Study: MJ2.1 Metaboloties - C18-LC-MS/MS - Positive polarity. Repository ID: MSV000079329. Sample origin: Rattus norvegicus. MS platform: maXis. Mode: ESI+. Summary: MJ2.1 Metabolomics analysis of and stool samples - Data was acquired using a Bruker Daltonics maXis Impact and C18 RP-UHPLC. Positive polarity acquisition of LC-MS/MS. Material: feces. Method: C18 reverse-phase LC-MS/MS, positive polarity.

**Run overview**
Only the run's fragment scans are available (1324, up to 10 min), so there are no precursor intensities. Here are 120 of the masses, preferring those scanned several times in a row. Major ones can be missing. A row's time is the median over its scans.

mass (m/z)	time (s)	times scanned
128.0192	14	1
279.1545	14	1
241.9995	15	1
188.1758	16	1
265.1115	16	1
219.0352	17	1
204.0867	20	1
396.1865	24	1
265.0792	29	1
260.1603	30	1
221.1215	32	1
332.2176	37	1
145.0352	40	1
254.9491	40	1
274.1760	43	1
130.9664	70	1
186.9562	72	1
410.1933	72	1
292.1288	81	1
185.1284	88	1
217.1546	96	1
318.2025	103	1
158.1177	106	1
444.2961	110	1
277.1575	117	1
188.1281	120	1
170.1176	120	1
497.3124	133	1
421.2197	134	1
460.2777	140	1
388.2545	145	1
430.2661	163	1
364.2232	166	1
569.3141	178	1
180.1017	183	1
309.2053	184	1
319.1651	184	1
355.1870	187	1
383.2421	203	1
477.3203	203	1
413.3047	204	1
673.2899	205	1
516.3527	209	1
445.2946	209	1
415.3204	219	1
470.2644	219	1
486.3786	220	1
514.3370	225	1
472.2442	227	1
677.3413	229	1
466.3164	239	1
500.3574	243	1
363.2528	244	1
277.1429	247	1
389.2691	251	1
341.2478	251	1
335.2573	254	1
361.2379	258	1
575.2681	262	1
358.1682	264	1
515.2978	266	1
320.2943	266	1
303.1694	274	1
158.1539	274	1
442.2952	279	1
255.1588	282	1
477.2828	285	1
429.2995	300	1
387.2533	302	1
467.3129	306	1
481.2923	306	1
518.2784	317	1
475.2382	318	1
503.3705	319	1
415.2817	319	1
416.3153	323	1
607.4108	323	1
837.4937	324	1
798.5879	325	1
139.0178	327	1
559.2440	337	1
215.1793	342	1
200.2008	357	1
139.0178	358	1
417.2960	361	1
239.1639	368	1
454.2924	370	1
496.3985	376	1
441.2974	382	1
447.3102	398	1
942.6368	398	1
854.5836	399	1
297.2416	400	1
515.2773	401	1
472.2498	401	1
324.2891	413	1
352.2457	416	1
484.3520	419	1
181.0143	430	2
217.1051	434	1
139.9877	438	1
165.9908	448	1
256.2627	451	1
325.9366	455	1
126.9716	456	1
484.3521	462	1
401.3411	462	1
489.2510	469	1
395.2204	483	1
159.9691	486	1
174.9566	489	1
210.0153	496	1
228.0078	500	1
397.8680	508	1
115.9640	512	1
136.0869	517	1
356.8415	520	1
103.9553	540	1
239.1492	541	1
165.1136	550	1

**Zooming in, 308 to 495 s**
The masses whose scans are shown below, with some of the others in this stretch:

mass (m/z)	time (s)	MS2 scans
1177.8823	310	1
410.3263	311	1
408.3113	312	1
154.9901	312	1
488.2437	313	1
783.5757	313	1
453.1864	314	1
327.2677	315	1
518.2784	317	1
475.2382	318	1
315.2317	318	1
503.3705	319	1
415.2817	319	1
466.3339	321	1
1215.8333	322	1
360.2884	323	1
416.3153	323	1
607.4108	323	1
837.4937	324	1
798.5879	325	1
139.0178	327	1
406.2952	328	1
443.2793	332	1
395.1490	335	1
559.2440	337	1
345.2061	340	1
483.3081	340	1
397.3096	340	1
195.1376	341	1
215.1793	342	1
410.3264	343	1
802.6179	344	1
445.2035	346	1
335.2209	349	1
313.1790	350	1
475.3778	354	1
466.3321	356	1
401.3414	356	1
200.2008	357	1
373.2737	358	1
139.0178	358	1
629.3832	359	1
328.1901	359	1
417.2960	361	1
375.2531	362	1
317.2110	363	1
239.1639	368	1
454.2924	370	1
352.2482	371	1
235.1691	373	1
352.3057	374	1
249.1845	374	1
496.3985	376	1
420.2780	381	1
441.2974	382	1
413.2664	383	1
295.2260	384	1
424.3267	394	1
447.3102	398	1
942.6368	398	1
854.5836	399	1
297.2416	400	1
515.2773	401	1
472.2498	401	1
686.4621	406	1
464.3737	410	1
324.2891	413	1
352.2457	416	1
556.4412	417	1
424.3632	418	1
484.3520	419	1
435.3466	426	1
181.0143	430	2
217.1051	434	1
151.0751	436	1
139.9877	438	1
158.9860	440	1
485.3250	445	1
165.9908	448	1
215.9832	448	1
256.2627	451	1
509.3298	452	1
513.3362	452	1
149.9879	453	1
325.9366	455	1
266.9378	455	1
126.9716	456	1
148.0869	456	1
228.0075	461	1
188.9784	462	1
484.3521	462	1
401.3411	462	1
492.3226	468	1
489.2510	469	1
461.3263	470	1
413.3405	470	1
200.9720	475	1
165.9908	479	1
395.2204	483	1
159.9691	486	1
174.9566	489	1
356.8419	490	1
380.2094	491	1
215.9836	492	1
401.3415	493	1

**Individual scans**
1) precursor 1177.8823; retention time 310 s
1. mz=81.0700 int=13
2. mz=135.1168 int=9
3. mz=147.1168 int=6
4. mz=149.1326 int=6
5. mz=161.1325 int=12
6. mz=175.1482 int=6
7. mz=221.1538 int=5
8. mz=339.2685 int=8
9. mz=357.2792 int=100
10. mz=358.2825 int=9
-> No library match. Formula: undetermined. Low-mass fragments fit 161.1325 C12H17+, 149.1326 C11H17+, 147.1168 C11H15+, 135.1168 C10H15+, 81.0700 C6H9+.

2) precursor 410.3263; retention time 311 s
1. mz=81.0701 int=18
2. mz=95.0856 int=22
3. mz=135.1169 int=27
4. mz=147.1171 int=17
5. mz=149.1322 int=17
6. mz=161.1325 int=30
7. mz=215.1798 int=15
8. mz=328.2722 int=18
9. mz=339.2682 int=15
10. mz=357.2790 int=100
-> Level 3: C24H40O4 | [M+NH4]+ | ChenoDeoxyCholic acid or isomer | CC(CCC(=O)O)C1CCC2C3C(O)CC4CC(O)CCC4(C)C3CCC12C Alternative with the same formula: Deoxycholic acid (CC(CCC(=O)O)C1CCC2C3CCC4CC(O)CCC4(C)C3CC(O)C12C).
Annotated peaks: 357.2790: C24H37O2+; 339.2682: C24H35O+; 215.1798: C16H23+; 161.1325: C12H17+; 149.1322: C11H17+; 147.1171: C11H15+; 135.1169: C10H15+; 95.0856: C7H11+; 81.0701: C6H9+

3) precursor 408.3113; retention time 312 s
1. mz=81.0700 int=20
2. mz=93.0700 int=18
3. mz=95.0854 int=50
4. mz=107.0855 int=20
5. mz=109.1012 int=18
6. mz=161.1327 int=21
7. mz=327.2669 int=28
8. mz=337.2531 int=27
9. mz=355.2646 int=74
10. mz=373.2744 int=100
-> Ion formula C24H42NO4+; adduct and structure open. Confidence 1.00.
Annotated peaks: 373.2744: C24H37O3+; 355.2646: C24H35O2+; 337.2531: C24H33O+; 327.2669: C23H35O+; 161.1327: C12H17+; 109.1012: C8H13+; 107.0855: C8H11+; 95.0854: C7H11+; 93.0700: C7H9+; 81.0700: C6H9+
Chance of each structure for C24H38O4 [M+NH4]+: Apocholic acid, CC(CCC(=O)O)C1CCC2=C3CCC4CC(O)CCC4(C)C3CC(O)C21C (37%); 7alpha-hydroxy-3-oxo-5beta-cholan-24-oate, CC(CCC(=O)O)C1CCC2C3C(O)CC4CC(=O)CCC4(C)C3CCC12C (7%); not listed (56%)

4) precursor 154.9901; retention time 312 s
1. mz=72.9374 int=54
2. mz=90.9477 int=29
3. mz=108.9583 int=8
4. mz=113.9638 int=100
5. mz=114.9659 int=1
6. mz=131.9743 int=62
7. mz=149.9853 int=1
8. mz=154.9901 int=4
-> Likely inorganic or metal-containing ion. Confidence 0.80.

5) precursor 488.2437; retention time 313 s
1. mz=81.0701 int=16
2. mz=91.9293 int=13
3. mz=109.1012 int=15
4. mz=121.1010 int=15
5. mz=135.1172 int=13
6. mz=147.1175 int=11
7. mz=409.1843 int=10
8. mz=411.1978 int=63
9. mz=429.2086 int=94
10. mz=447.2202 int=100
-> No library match. Formula: undetermined. Low-mass fragments fit 147.1175 C11H15+, 135.1172 C10H15+, 121.1010 C9H13+, 109.1012 C8H13+, 81.0701 C6H9+.

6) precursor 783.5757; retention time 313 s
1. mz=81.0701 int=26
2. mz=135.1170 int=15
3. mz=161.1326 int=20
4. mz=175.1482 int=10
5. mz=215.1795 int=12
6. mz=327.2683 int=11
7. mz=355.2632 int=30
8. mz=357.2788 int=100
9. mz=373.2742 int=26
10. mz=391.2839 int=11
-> Best ion formula, uncertain: C48H79O8+. Confidence 0.58.
Annotated peaks: 391.2839: C24H39O4+; 373.2742: C24H37O3+; 357.2788: C24H37O2+; 355.2632: C24H35O2+; 327.2683: C23H35O+; 215.1795: C16H23+; 175.1482: C13H19+; 161.1326: C12H17+; 135.1170: C10H15+; 81.0701: C6H9+
Chance of each structure for C48H78O8 [M+H]+: CC(CCC(=O)O)C1CCC2C3C(O)CC4CC(OC(=O)CCC(C)C5CCC6C7C(O)CC8CC(O)CCC8(C)C7CC(O)C56C)CCC4(C)C3CCC12C (8%); CC(CCC(=O)OC1CCC2(C)C(C1)CC(O)C1C2CC(O)C2(C)C(C(C)CCC(=O)O)CCC12)C1CCC2C3CCC4CC(O)CCC4(C)C3CC(O)C12C (3%); not listed (89%)

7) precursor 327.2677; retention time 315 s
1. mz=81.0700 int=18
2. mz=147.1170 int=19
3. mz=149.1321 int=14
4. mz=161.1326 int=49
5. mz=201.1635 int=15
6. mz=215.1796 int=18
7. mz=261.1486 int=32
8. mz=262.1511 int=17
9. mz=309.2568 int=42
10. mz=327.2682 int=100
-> Ion formula C23H35O+; adduct and structure open. This scan alone may not settle the call. Confidence 0.93.
Annotated peaks: 327.2682: C23H35O+ (precursor); 309.2568: C23H33+; 215.1796: C16H23+; 201.1635: C15H21+; 161.1326: C12H17+; 149.1321: C11H17+; 147.1170: C11H15+; 81.0700: C6H9+

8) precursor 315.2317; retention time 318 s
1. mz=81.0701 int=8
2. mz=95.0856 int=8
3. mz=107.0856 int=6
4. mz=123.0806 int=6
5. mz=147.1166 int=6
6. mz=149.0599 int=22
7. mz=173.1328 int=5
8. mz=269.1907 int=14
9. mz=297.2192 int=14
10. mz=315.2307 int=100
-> Likely Alfaxalone, CC(=O)C1CCC2C3CCC4CC(O)CCC4(C)C3C(=O)CC12C (C21H32O3, [M+H-H2O]+). Confidence 0.73.
Annotated peaks: 315.2307: C21H31O2+ (precursor); 269.1907: C19H25O+; 173.1328: C13H17+; 149.0599: C9H9O2+; 147.1166: C11H15+; 123.0806: C8H11O+; 107.0856: C8H11+; 95.0856: C7H11+; 81.0701: C6H9+
Chance of each structure: Alfaxalone, CC(=O)C1CCC2C3CCC4CC(O)CCC4(C)C3C(=O)CC12C as [M+H-H2O]+ (73%); 16-Dehydropregnenolone, CC(=O)C1=CCC2C3CC=C4CC(O)CCC4(C)C3CCC12C as [M+H]+ (5%); not listed (22%)

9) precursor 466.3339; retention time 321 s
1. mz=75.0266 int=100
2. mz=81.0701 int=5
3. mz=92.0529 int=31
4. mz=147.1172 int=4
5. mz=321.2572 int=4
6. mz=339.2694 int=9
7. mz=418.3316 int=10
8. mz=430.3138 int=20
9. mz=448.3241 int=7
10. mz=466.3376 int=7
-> C27H48NO3S+; most likely C27H47NO3S as [M+H]+. No structure assigned. Confidence 0.84.
Annotated peaks: 466.3376: C27H48NO3S+ (precursor); 448.3241: C27H46NO2S+; 430.3138: C27H44NOS+; 418.3316: C26H44NO3+; 339.2694: C24H35O+; 321.2572: C24H33+; 147.1172: C11H15+; 92.0529: C3H10NS+; 81.0701: C6H9+; 75.0266: C3H7S+
Chance of each structure for C27H47NO3S [M+H]+: CSCCNC(=O)CCC(C)C1CCC2C3CCC4CC(O)CCC4(C)C3CC(O)C12C (16%); CSCCNC(=O)CCC(C)C1CCC2C3C(O)CC4CC(O)CCC4(C)C3CCC12C (11%); CSCCNC(=O)CCC(C)C1CCC2C3CC(O)C4CC(O)CCC4(C)C3CCC12C (in silico) (3%); not listed (70%)

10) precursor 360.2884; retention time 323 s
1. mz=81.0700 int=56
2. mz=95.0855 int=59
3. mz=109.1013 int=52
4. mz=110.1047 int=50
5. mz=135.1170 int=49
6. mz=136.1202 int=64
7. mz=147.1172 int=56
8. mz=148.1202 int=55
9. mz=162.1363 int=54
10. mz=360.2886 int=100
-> Best ion formula, uncertain: C23H38NO2+. This scan alone may not settle the call.

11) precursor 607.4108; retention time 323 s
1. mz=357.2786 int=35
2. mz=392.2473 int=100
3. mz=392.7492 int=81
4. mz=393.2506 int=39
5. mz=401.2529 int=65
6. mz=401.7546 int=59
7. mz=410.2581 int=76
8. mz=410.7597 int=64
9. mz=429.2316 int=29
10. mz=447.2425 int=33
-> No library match. Formula: undetermined.

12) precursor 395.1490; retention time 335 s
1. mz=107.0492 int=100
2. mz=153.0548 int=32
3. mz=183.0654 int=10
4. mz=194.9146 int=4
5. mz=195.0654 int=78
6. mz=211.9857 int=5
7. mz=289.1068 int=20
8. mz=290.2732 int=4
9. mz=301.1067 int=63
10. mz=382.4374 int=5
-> Ion formula C23H23O6+; adduct and structure open. Confidence 1.00.
Annotated peaks: 301.1067: C17H17O5+; 289.1068: C16H17O5+; 195.0654: C10H11O4+; 183.0654: C9H11O4+; 153.0548: C8H9O3+; 107.0492: C7H7O+

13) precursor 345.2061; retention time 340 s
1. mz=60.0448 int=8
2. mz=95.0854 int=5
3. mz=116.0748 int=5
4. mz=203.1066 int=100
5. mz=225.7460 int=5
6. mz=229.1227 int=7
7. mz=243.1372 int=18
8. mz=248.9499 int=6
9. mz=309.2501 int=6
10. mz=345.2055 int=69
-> Ion formula C21H29O4+; adduct and structure open. Confidence 0.97.
Annotated peaks: 345.2055: C21H29O4+ (precursor); 243.1372: C16H19O2+; 229.1227: C15H17O2+; 203.1066: C13H15O2+; 95.0854: C7H11+

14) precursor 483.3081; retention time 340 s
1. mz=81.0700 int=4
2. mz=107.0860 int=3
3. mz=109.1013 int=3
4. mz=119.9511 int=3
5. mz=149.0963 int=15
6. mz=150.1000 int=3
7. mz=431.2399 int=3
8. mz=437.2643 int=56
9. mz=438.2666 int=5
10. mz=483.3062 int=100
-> Ion formula C28H44NaO5+; adduct and structure open. This ion alone may not settle the call. Confidence 0.91.
Annotated peaks: 483.3062: C28H44NaO5+ (precursor); 437.2643: C26H38NaO4+; 149.0963: C10H13O+; 109.1013: C8H13+; 107.0860: C8H11+; 81.0700: C6H9+

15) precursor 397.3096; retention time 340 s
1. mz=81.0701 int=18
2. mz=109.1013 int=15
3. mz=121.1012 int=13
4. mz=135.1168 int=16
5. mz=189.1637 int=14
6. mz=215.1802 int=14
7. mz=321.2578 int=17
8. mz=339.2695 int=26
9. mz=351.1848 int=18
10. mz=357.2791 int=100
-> C27H41O2+; most likely C27H44O4 as [M+H-2H2O]+. No structure assigned. Confidence 0.86. Likely class: Steroids and steroid derivatives.
Annotated peaks: 357.2791: C24H37O2+; 339.2695: C24H35O+; 321.2578: C24H33+; 215.1802: C16H23+; 189.1637: C14H21+; 135.1168: C10H15+; 121.1012: C9H13+; 109.1013: C8H13+; 81.0701: C6H9+
Chance of each structure for C27H44O4 [M+H-2H2O]+: C=CCOC(=O)CCC(C)C1CCC2C3CCC4CC(O)CCC4(C)C3CC(O)C12C (23%); C=CCC1C(O)C2C3CCC(C(C)CCC(=O)O)C3(C)CCC2C2(C)CCC(O)CC12 (5%); Isolithocholic acid, acetate-methyl ester, COC(=O)CCC(C)C1CCC2C3CCC4CC(OC(C)=O)CCC4(C)C3CCC12C (4%); CC(=O)OC1CC2CC(C)CCC2(C)C2CCC3(C)C(C(C)CCC(=O)O)CCC3C12 (4%); not listed (64%)

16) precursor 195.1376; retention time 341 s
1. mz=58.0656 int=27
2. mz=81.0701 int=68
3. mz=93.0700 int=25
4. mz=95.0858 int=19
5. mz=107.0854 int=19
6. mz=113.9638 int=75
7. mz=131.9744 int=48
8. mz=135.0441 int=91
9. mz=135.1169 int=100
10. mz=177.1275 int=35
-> C12H19O2+; most likely C12H18O2 as [M+H]+. No structure assigned. Confidence 0.94. Likely class: Lactones.
Annotated peaks: 177.1275: C12H17O+; 135.1169: C10H15+; 107.0854: C8H11+; 95.0858: C7H11+; 93.0700: C7H9+; 81.0701: C6H9+

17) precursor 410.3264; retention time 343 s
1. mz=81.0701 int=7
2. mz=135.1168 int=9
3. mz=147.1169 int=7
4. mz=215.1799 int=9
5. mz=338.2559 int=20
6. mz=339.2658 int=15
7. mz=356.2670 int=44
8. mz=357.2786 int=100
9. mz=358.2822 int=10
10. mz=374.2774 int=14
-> [M+NH4]+ of C24H40O4; probably Deoxycholic acid, CC(CCC(=O)O)C1CCC2C3CCC4CC(O)CCC4(C)C3CC(O)C12C or a near isomer. Confidence 0.82.
Annotated peaks: 357.2786: C24H37O2+; 215.1799: C16H23+; 147.1169: C11H15+; 135.1168: C10H15+; 81.0701: C6H9+
Chance of each structure for C24H40O4 [M+NH4]+: Deoxycholic acid, CC(CCC(=O)O)C1CCC2C3CCC4CC(O)CCC4(C)C3CC(O)C12C (28%); Hyodeoxycholic acid, CC(CCC(=O)O)C1CCC2C3CC(O)C4CC(O)CCC4(C)C3CCC12C (8%); ChenoDeoxyCholic acid, CC(CCC(=O)O)C1CCC2C3C(O)CC4CC(O)CCC4(C)C3CCC12C (8%); CC(CCC(=O)O)C1CCC2C3CCC4CC(O)CCC4(C)C3C(O)CC12C (4%); 11beta,12beta-Dihydroxy-5beta-cholan-24-oic Acid, CC(CCC(=O)O)C1CCC2C3CCC4CCCCC4(C)C3C(O)C(O)C12C (4%); not listed (48%)

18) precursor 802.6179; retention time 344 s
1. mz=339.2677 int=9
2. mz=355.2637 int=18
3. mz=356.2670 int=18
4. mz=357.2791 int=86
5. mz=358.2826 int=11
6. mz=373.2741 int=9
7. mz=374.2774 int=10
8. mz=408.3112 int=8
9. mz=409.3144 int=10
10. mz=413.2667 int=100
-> Elutes with scan 17, and together they fit one molecule, C24H40O4, as [M+NH4]+ there and [2M+NH4]+ here. That would make the ion C48H84NO8+.
Annotated peaks: 413.2667: C26H37O4+; 409.3144: C21H45O7+; 408.3112: C24H42NO4+; 373.2741: C24H37O3+; 357.2791: C24H37O2+; 355.2637: C24H35O2+; 339.2677: C24H35O+

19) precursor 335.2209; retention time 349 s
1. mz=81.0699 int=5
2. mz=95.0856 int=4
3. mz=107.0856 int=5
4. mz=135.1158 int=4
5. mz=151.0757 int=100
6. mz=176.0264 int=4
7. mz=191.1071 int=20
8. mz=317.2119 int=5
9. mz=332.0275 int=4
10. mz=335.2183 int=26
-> Tentatively 7'-Carboxy-gamma-chromanol, Cc1c(O)cc2c(c1C)OC(C)(CCCC(C)CCC(=O)O)CC2 (C20H30O4, [M+H]+). Confidence 0.52. Likely class: Benzopyrans.
Annotated peaks: 335.2183: C20H31O4+ (precursor); 317.2119: C20H29O3+; 191.1071: C12H15O2+; 151.0757: C9H11O2+; 107.0856: C8H11+; 95.0856: C7H11+; 81.0699: C6H9+
Chance of each structure for C20H30O4 [M+H]+: 7'-Carboxy-gamma-chromanol, Cc1c(O)cc2c(c1C)OC(C)(CCCC(C)CCC(=O)O)CC2 (52%); CC(=O)C(C)CCCC(C)(O)CCC1=C(C)C(=O)C(C)=C(C)C1=O (3%); not listed (45%)

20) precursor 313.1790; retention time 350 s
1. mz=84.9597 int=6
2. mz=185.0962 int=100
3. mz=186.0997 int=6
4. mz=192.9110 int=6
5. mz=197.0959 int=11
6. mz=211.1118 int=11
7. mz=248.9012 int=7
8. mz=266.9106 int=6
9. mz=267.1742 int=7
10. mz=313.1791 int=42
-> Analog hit: 1,4a-dimethyl-9-oxo-7-propan-2-yl-3,4,10,10a-tetrahydro-2H-phenanthrene-1-carboxylic acid | CC(C)c1ccc2c(c1)C(=O)CC1C(C)(C(=O)O)CCCC21C | [M+H]+ | delta -2.0157 | -H2. Ion C20H25O3+, neutral C20H24O3. Suggests two fewer hydrogens (one more ring or double bond). Treat the relationship as a lead only.
Annotated peaks: 313.1791: C20H25O3+ (precursor); 267.1742: C19H23O+; 211.1118: C15H15O+; 197.0959: C14H13O+; 185.0962: C13H13O+

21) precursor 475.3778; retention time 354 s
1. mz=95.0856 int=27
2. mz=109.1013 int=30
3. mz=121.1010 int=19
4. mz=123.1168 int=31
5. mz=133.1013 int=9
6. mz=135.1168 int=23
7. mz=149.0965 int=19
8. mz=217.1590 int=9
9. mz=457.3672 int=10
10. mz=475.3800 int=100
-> C30H51O4+; most likely C30H50O4 as [M+H]+. No structure assigned. Confidence 0.75.
Annotated peaks: 475.3800: C30H51O4+ (precursor); 457.3672: C30H49O3+; 217.1590: C15H21O+; 149.0965: C10H13O+; 135.1168: C10H15+; 133.1013: C10H13+; 123.1168: C9H15+; 121.1010: C9H13+; 109.1013: C8H13+; 95.0856: C7H11+

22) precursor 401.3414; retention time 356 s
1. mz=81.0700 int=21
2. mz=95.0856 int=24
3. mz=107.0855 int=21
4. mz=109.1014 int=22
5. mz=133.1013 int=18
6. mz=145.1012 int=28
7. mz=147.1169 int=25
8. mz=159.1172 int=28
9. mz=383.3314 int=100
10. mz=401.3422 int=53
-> C27H48O4, seen as [M+H-2H2O]+. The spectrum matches 5beta-Cholestane-3alpha,7alpha,12alpha,26-tetrol, CC(CO)CCCC(C)C1CCC2C3C(O)CC4CC(O)CCC4(C)C3CC(O)C12C (MSI level 2).
Annotated peaks: 401.3422: C27H45O2+ (precursor); 383.3314: C27H43O+; 159.1172: C12H15+; 147.1169: C11H15+; 145.1012: C11H13+; 133.1013: C10H13+; 109.1014: C8H13+; 107.0855: C8H11+; 95.0856: C7H11+

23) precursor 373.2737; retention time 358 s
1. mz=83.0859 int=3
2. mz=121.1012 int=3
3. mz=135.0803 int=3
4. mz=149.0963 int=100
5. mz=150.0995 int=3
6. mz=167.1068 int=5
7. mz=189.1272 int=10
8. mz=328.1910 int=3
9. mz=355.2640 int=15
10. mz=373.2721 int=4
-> Ion formula C24H37O3+; adduct and structure open. Confidence 0.99.
Annotated peaks: 373.2721: C24H37O3+ (precursor); 355.2640: C24H35O2+; 189.1272: C13H17O+; 167.1068: C10H15O2+; 149.0963: C10H13O+

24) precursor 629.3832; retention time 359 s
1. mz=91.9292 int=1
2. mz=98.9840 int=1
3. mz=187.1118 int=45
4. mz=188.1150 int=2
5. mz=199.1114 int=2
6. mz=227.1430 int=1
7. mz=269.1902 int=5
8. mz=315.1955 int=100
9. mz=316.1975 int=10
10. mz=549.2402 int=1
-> Ion formula C40H53O6+; adduct and structure open. Confidence 0.96.
Annotated peaks: 315.1955: C20H27O3+; 269.1902: C19H25O+; 187.1118: C13H15O+

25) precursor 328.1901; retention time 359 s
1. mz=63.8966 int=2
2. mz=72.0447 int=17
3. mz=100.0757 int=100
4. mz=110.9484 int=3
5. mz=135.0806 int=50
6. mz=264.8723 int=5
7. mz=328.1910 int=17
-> Ion formula C20H26NO3+; adduct and structure open. Confidence 0.99.
Annotated peaks: 328.1910: C20H26NO3+ (precursor); 135.0806: C9H11O+; 100.0757: C5H10NO+; 72.0447: C3H6NO+

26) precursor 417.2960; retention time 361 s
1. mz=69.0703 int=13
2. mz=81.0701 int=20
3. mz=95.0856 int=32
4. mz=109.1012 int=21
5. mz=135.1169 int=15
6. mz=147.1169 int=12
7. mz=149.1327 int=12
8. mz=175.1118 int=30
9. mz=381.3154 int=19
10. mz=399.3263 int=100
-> C21H41N2O6+; most likely C21H40N2O6 as [M+H]+. No structure assigned. This scan alone may not settle the call. Confidence 0.90.
Annotated peaks: 175.1118: C12H15O+; 149.1327: C11H17+; 147.1169: C11H15+; 135.1169: C10H15+; 109.1012: C8H13+; 95.0856: C7H11+; 81.0701: C6H9+; 69.0703: C5H9+
Chance of each structure for C21H40N2O6 [M+H]+: CCCCCCCCCCCCCC(O)CC(=O)NCC(=O)NC(CO)C(=O)O (in silico) (12%); CC(C)CCCCCCCCCCC(O)CC(=O)NCC(=O)NC(CO)C(=O)O (in silico) (5%); not listed (83%)

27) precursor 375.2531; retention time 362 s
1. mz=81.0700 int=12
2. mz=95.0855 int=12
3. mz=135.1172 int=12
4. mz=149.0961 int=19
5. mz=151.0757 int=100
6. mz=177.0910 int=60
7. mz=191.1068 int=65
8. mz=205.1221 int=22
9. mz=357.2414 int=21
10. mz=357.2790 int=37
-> Ion formula C23H35O4+; adduct and structure open. Confidence 1.00.
Annotated peaks: 357.2414: C23H33O3+; 205.1221: C13H17O2+; 191.1068: C12H15O2+; 177.0910: C11H13O2+; 151.0757: C9H11O2+; 149.0961: C10H13O+; 135.1172: C10H15+; 95.0855: C7H11+; 81.0700: C6H9+

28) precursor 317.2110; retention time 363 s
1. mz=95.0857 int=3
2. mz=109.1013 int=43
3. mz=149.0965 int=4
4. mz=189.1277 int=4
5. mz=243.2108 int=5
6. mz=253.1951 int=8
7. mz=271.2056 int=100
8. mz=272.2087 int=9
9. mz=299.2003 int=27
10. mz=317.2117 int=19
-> Ion formula C20H29O3+; adduct and structure open. Confidence 1.00.
Annotated peaks: 317.2117: C20H29O3+ (precursor); 299.2003: C20H27O2+; 271.2056: C19H27O+; 253.1951: C19H25+; 243.2108: C18H27+; 189.1277: C13H17O+; 149.0965: C10H13O+; 109.1013: C8H13+

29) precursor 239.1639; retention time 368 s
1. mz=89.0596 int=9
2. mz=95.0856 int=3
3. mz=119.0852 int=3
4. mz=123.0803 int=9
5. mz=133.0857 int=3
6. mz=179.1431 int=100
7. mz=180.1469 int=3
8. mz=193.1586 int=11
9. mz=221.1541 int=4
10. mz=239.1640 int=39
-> [M+H]+ of C14H22O3; a weak lead is 3,4-Dimethyl-5-pentyl-2-furanpropanoic acid, CCCCCc1oc(CCC(=O)O)c(C)c1C or something close to it. Confidence 0.55.
Annotated peaks: 239.1640: C14H23O3+ (precursor); 193.1586: C13H21O+; 179.1431: C12H19O+; 123.0803: C8H11O+
Chance of each structure for C14H22O3 [M+H]+: 3,4-Dimethyl-5-pentyl-2-furanpropanoic acid, CCCCCc1oc(CCC(=O)O)c(C)c1C (43%); not listed (57%)

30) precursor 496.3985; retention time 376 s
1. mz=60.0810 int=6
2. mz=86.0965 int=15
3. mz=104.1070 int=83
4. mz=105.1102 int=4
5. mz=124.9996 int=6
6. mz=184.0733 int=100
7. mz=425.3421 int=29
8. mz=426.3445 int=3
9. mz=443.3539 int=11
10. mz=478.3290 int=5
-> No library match. Formula: undetermined. Low-mass fragments fit 104.1070 C5H14NO+, 86.0965 C5H12N+, 60.0810 C3H10N+. Possible markers: 104.1070 (choline).

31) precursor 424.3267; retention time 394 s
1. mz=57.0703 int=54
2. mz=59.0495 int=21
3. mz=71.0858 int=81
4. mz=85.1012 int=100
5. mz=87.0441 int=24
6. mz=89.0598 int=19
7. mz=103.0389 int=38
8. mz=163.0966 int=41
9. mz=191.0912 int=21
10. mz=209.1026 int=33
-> C21H46NO7+; most likely C21H42O7 as [M+NH4]+. No structure assigned. Confidence 0.87.
Annotated peaks: 209.1026: C8H17O6+; 191.0912: C8H15O5+; 163.0966: C7H15O4+; 103.0389: C4H7O3+; 89.0598: C4H9O2+; 87.0441: C4H7O2+; 85.1012: C6H13+; 71.0858: C5H11+; 59.0495: C3H7O+; 57.0703: C4H9+
Chance of each structure for C21H42O7 [M+NH4]+: CCCCCCCCCCCOCCOCCOCCOCCOCC(=O)O (24%); not listed (76%)

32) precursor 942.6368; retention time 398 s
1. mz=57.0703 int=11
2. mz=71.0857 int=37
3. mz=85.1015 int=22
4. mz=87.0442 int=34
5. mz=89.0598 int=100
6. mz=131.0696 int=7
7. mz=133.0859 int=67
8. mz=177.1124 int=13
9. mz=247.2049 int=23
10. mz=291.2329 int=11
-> [M+NH4]+ of C47H88O17; a weak lead is CCCCCCCCCc1ccc(OCCOCCOCCOCCOCCOCCOCCOCCOCCOCCOCCOCCOCCOCCOCCOCCO)cc1 or something close to it. Confidence 0.52.
Annotated peaks: 291.2329: C19H31O2+; 247.2049: C17H27O+; 177.1124: C8H17O4+; 133.0859: C6H13O3+; 131.0696: C6H11O3+; 89.0598: C4H9O2+; 87.0442: C4H7O2+; 85.1015: C6H13+; 71.0857: C5H11+; 57.0703: C4H9+
Chance of each structure for C47H88O17 [M+NH4]+: CCCCCCCCCc1ccc(OCCOCCOCCOCCOCCOCCOCCOCCOCCOCCOCCOCCOCCOCCOCCOCCO)cc1 (37%); CCCCCCC(C)(C)c1ccc(OCCOCCOCCOCCOCCOCCOCCOCCOCCOCCOCCOCCOCCOCCOCCOCCO)cc1 (7%); CCCCCC(C)(CC)c1ccc(OCCOCCOCCOCCOCCOCCOCCOCCOCCOCCOCCOCCOCCOCCOCCOCCO)cc1 (6%); CCCC(C)(CC(C)C)c1ccc(OCCOCCOCCOCCOCCOCCOCCOCCOCCOCCOCCOCCOCCOCCOCCOCCO)cc1 (6%); not listed (44%)

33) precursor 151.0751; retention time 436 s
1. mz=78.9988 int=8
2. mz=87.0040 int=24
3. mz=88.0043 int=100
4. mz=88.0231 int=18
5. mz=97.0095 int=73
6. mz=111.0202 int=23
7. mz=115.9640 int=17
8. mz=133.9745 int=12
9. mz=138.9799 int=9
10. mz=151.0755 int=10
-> Best ion formula, uncertain: C9H11O2+. This spectrum alone may not be enough to confirm it. Some main peaks are unassigned, so the spectrum may be mixed.

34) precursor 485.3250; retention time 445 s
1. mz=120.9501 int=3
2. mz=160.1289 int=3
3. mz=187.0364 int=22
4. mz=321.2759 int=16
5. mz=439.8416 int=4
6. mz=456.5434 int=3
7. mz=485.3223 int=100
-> Best ion formula, uncertain: C28H46NaO5+. Confidence 0.64.
Annotated peaks: 485.3223: C28H46NaO5+ (precursor); 321.2759: C19H38NaO2+; 187.0364: C9H8NaO3+

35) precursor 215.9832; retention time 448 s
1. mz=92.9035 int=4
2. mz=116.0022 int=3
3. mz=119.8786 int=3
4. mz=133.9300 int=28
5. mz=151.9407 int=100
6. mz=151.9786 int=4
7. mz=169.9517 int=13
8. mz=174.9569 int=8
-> Likely inorganic or metal-containing ion. Confidence 0.80.

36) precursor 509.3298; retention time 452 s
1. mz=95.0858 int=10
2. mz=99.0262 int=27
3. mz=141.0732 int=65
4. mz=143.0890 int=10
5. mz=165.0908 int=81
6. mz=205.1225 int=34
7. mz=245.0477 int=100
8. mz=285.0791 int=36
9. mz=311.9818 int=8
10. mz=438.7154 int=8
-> Best ion formula, uncertain: C29H49O5S+. Confidence 0.54.
Annotated peaks: 285.0791: C13H17O5S+; 245.0477: C10H13O5S+; 205.1225: C13H17O2+; 165.0908: C10H13O2+; 143.0890: C8H15S+; 141.0732: C8H13S+; 99.0262: C5H7S+; 95.0858: C7H11+

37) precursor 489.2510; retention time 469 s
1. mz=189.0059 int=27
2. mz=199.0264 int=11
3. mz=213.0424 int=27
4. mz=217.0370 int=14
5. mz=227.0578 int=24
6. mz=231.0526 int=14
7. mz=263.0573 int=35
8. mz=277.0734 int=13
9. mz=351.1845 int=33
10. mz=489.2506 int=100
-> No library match. Tentative formulas, best first: C24H41O8S+, score 0.27.

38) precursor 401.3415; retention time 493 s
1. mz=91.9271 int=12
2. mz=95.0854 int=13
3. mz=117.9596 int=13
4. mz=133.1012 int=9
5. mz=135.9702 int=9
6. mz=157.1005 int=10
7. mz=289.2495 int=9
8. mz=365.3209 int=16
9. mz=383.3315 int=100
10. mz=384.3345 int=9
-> C27H45O2+; most likely C27H44O2 as [M+H]+. No structure assigned. Confidence 0.82. Likely class: Steroids and steroid derivatives.
Annotated peaks: 383.3315: C27H43O+; 365.3209: C27H41+; 157.1005: C12H13+; 133.1012: C10H13+; 95.0854: C7H11+
Chance of each structure for C27H44O2 [M+H]+: alfacalcidol, C=C1C(=CC=C2CCCC3(C)C2CCC3C(C)CCCC(C)C)CC(O)CC1O (32%); cholesta-5,7-dien-3beta,25-diol, CC(CCCC(C)(C)O)C1CCC2C3=CC=C4CC(O)CCC4(C)C3CCC21C (8%); cholesta-5,7-dien-3beta,24S-diol, CC(C)C(O)CCC(C)C1CCC2C3=CC=C4CC(O)CCC4(C)C3CCC21C (7%); Calcidiol, C=C1CCC(O)CC1=CC=C1CCCC2(C)C1CCC2C(C)CCCC(C)(C)O (4%); not listed (49%)

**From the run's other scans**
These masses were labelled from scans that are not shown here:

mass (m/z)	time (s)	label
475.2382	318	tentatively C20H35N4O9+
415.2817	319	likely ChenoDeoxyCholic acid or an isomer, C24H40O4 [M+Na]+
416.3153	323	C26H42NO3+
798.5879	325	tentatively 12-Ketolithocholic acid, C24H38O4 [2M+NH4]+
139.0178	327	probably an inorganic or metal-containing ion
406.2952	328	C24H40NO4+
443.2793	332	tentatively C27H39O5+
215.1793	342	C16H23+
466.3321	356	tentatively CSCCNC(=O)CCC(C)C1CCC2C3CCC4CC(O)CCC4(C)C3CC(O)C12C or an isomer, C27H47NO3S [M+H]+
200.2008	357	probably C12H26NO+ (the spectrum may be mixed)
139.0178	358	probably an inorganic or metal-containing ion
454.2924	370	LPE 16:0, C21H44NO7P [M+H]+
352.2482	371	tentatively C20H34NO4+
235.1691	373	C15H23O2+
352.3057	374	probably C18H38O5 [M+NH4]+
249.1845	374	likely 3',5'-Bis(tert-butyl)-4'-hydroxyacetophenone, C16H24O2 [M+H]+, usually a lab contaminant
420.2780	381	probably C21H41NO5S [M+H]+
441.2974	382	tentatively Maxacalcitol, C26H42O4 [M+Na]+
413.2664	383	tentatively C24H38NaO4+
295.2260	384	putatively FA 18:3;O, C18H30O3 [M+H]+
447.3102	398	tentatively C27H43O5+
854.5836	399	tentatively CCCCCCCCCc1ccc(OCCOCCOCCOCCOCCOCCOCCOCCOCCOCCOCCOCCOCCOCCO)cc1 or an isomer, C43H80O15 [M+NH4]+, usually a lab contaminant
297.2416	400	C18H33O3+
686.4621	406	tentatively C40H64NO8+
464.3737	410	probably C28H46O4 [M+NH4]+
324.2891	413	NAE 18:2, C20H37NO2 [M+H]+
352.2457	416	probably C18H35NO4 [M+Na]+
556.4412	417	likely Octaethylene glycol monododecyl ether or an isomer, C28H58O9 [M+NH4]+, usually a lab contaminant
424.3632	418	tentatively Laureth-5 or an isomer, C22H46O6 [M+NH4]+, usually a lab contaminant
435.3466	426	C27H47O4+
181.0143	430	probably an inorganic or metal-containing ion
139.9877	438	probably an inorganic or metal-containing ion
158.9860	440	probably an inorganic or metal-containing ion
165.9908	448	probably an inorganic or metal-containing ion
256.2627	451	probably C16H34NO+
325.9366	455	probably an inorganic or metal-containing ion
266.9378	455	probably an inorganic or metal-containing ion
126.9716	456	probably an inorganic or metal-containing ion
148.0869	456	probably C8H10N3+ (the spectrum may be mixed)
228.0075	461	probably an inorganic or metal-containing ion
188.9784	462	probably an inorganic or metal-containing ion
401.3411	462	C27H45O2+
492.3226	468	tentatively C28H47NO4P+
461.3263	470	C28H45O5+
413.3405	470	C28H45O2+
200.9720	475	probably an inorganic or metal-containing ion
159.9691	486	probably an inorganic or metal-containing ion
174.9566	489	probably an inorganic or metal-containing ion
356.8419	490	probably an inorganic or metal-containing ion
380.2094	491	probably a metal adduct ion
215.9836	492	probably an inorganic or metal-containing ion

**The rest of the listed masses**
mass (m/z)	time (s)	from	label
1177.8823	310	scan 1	unknown
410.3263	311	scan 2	tentatively ChenoDeoxyCholic acid or an isomer, C24H40O4 [M+NH4]+
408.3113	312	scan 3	C24H42NO4+
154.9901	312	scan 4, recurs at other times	probably an inorganic or metal-containing ion (perhaps background, or a peak's tail)
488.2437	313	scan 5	unknown
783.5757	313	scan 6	tentatively C48H79O8+
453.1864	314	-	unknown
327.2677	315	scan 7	probably C23H35O+
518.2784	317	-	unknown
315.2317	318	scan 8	likely Alfaxalone, C21H32O3 [M+H-H2O]+
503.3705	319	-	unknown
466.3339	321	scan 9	probably C27H47NO3S [M+H]+
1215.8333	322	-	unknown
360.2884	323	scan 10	tentatively C23H38NO2+
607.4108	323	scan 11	unknown
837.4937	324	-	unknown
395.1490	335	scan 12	C23H23O6+
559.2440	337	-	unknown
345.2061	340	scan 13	C21H29O4+
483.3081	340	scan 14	probably C28H44NaO5+
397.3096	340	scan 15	probably C27H44O4 [M+H-2H2O]+
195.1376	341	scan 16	probably C12H18O2 [M+H]+
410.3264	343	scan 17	likely Deoxycholic acid or an isomer, C24H40O4 [M+NH4]+
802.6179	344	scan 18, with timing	probably [2M+NH4]+ of the molecule that gives 410.3264 (likely Deoxycholic acid or an isomer)
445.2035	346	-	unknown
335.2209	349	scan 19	tentatively 7'-Carboxy-gamma-chromanol, C20H30O4 [M+H]+
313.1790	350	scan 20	probably C20H24O3 [M+H]+
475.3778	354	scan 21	probably C30H50O4 [M+H]+
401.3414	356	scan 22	putatively 5beta-Cholestane-3alpha,7alpha,12alpha,26-tetrol, C27H48O4 [M+H-2H2O]+
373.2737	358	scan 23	C24H37O3+
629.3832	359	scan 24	C40H53O6+
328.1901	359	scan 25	C20H26NO3+
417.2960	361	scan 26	probably C21H40N2O6 [M+H]+
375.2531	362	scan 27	C23H35O4+
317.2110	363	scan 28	C20H29O3+
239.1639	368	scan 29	tentatively 3,4-Dimethyl-5-pentyl-2-furanpropanoic acid or an isomer, C14H22O3 [M+H]+
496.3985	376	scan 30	unknown
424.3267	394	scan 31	probably C21H42O7 [M+NH4]+
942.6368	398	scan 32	tentatively CCCCCCCCCc1ccc(OCCOCCOCCOCCOCCOCCOCCOCCOCCOCCOCCOCCOCCOCCOCCOCCO)cc1 or an isomer, C47H88O17 [M+NH4]+, usually a lab contaminant
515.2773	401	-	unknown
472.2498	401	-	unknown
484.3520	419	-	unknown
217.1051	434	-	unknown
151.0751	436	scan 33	tentatively C9H11O2+ (the spectrum may be mixed)
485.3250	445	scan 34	tentatively C28H46NaO5+
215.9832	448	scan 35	probably an inorganic or metal-containing ion
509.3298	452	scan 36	tentatively C29H49O5S+
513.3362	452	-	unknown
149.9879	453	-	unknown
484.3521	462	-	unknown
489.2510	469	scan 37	unknown
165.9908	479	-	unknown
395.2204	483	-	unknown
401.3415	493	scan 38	probably C27H44O2 [M+H]+

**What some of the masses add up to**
- At 343 s, 2 masses probably come from one molecule, likely Deoxycholic acid or an isomer (C24H40O4): 410.3264 [M+NH4]+ and 802.6179 [2M+NH4]+.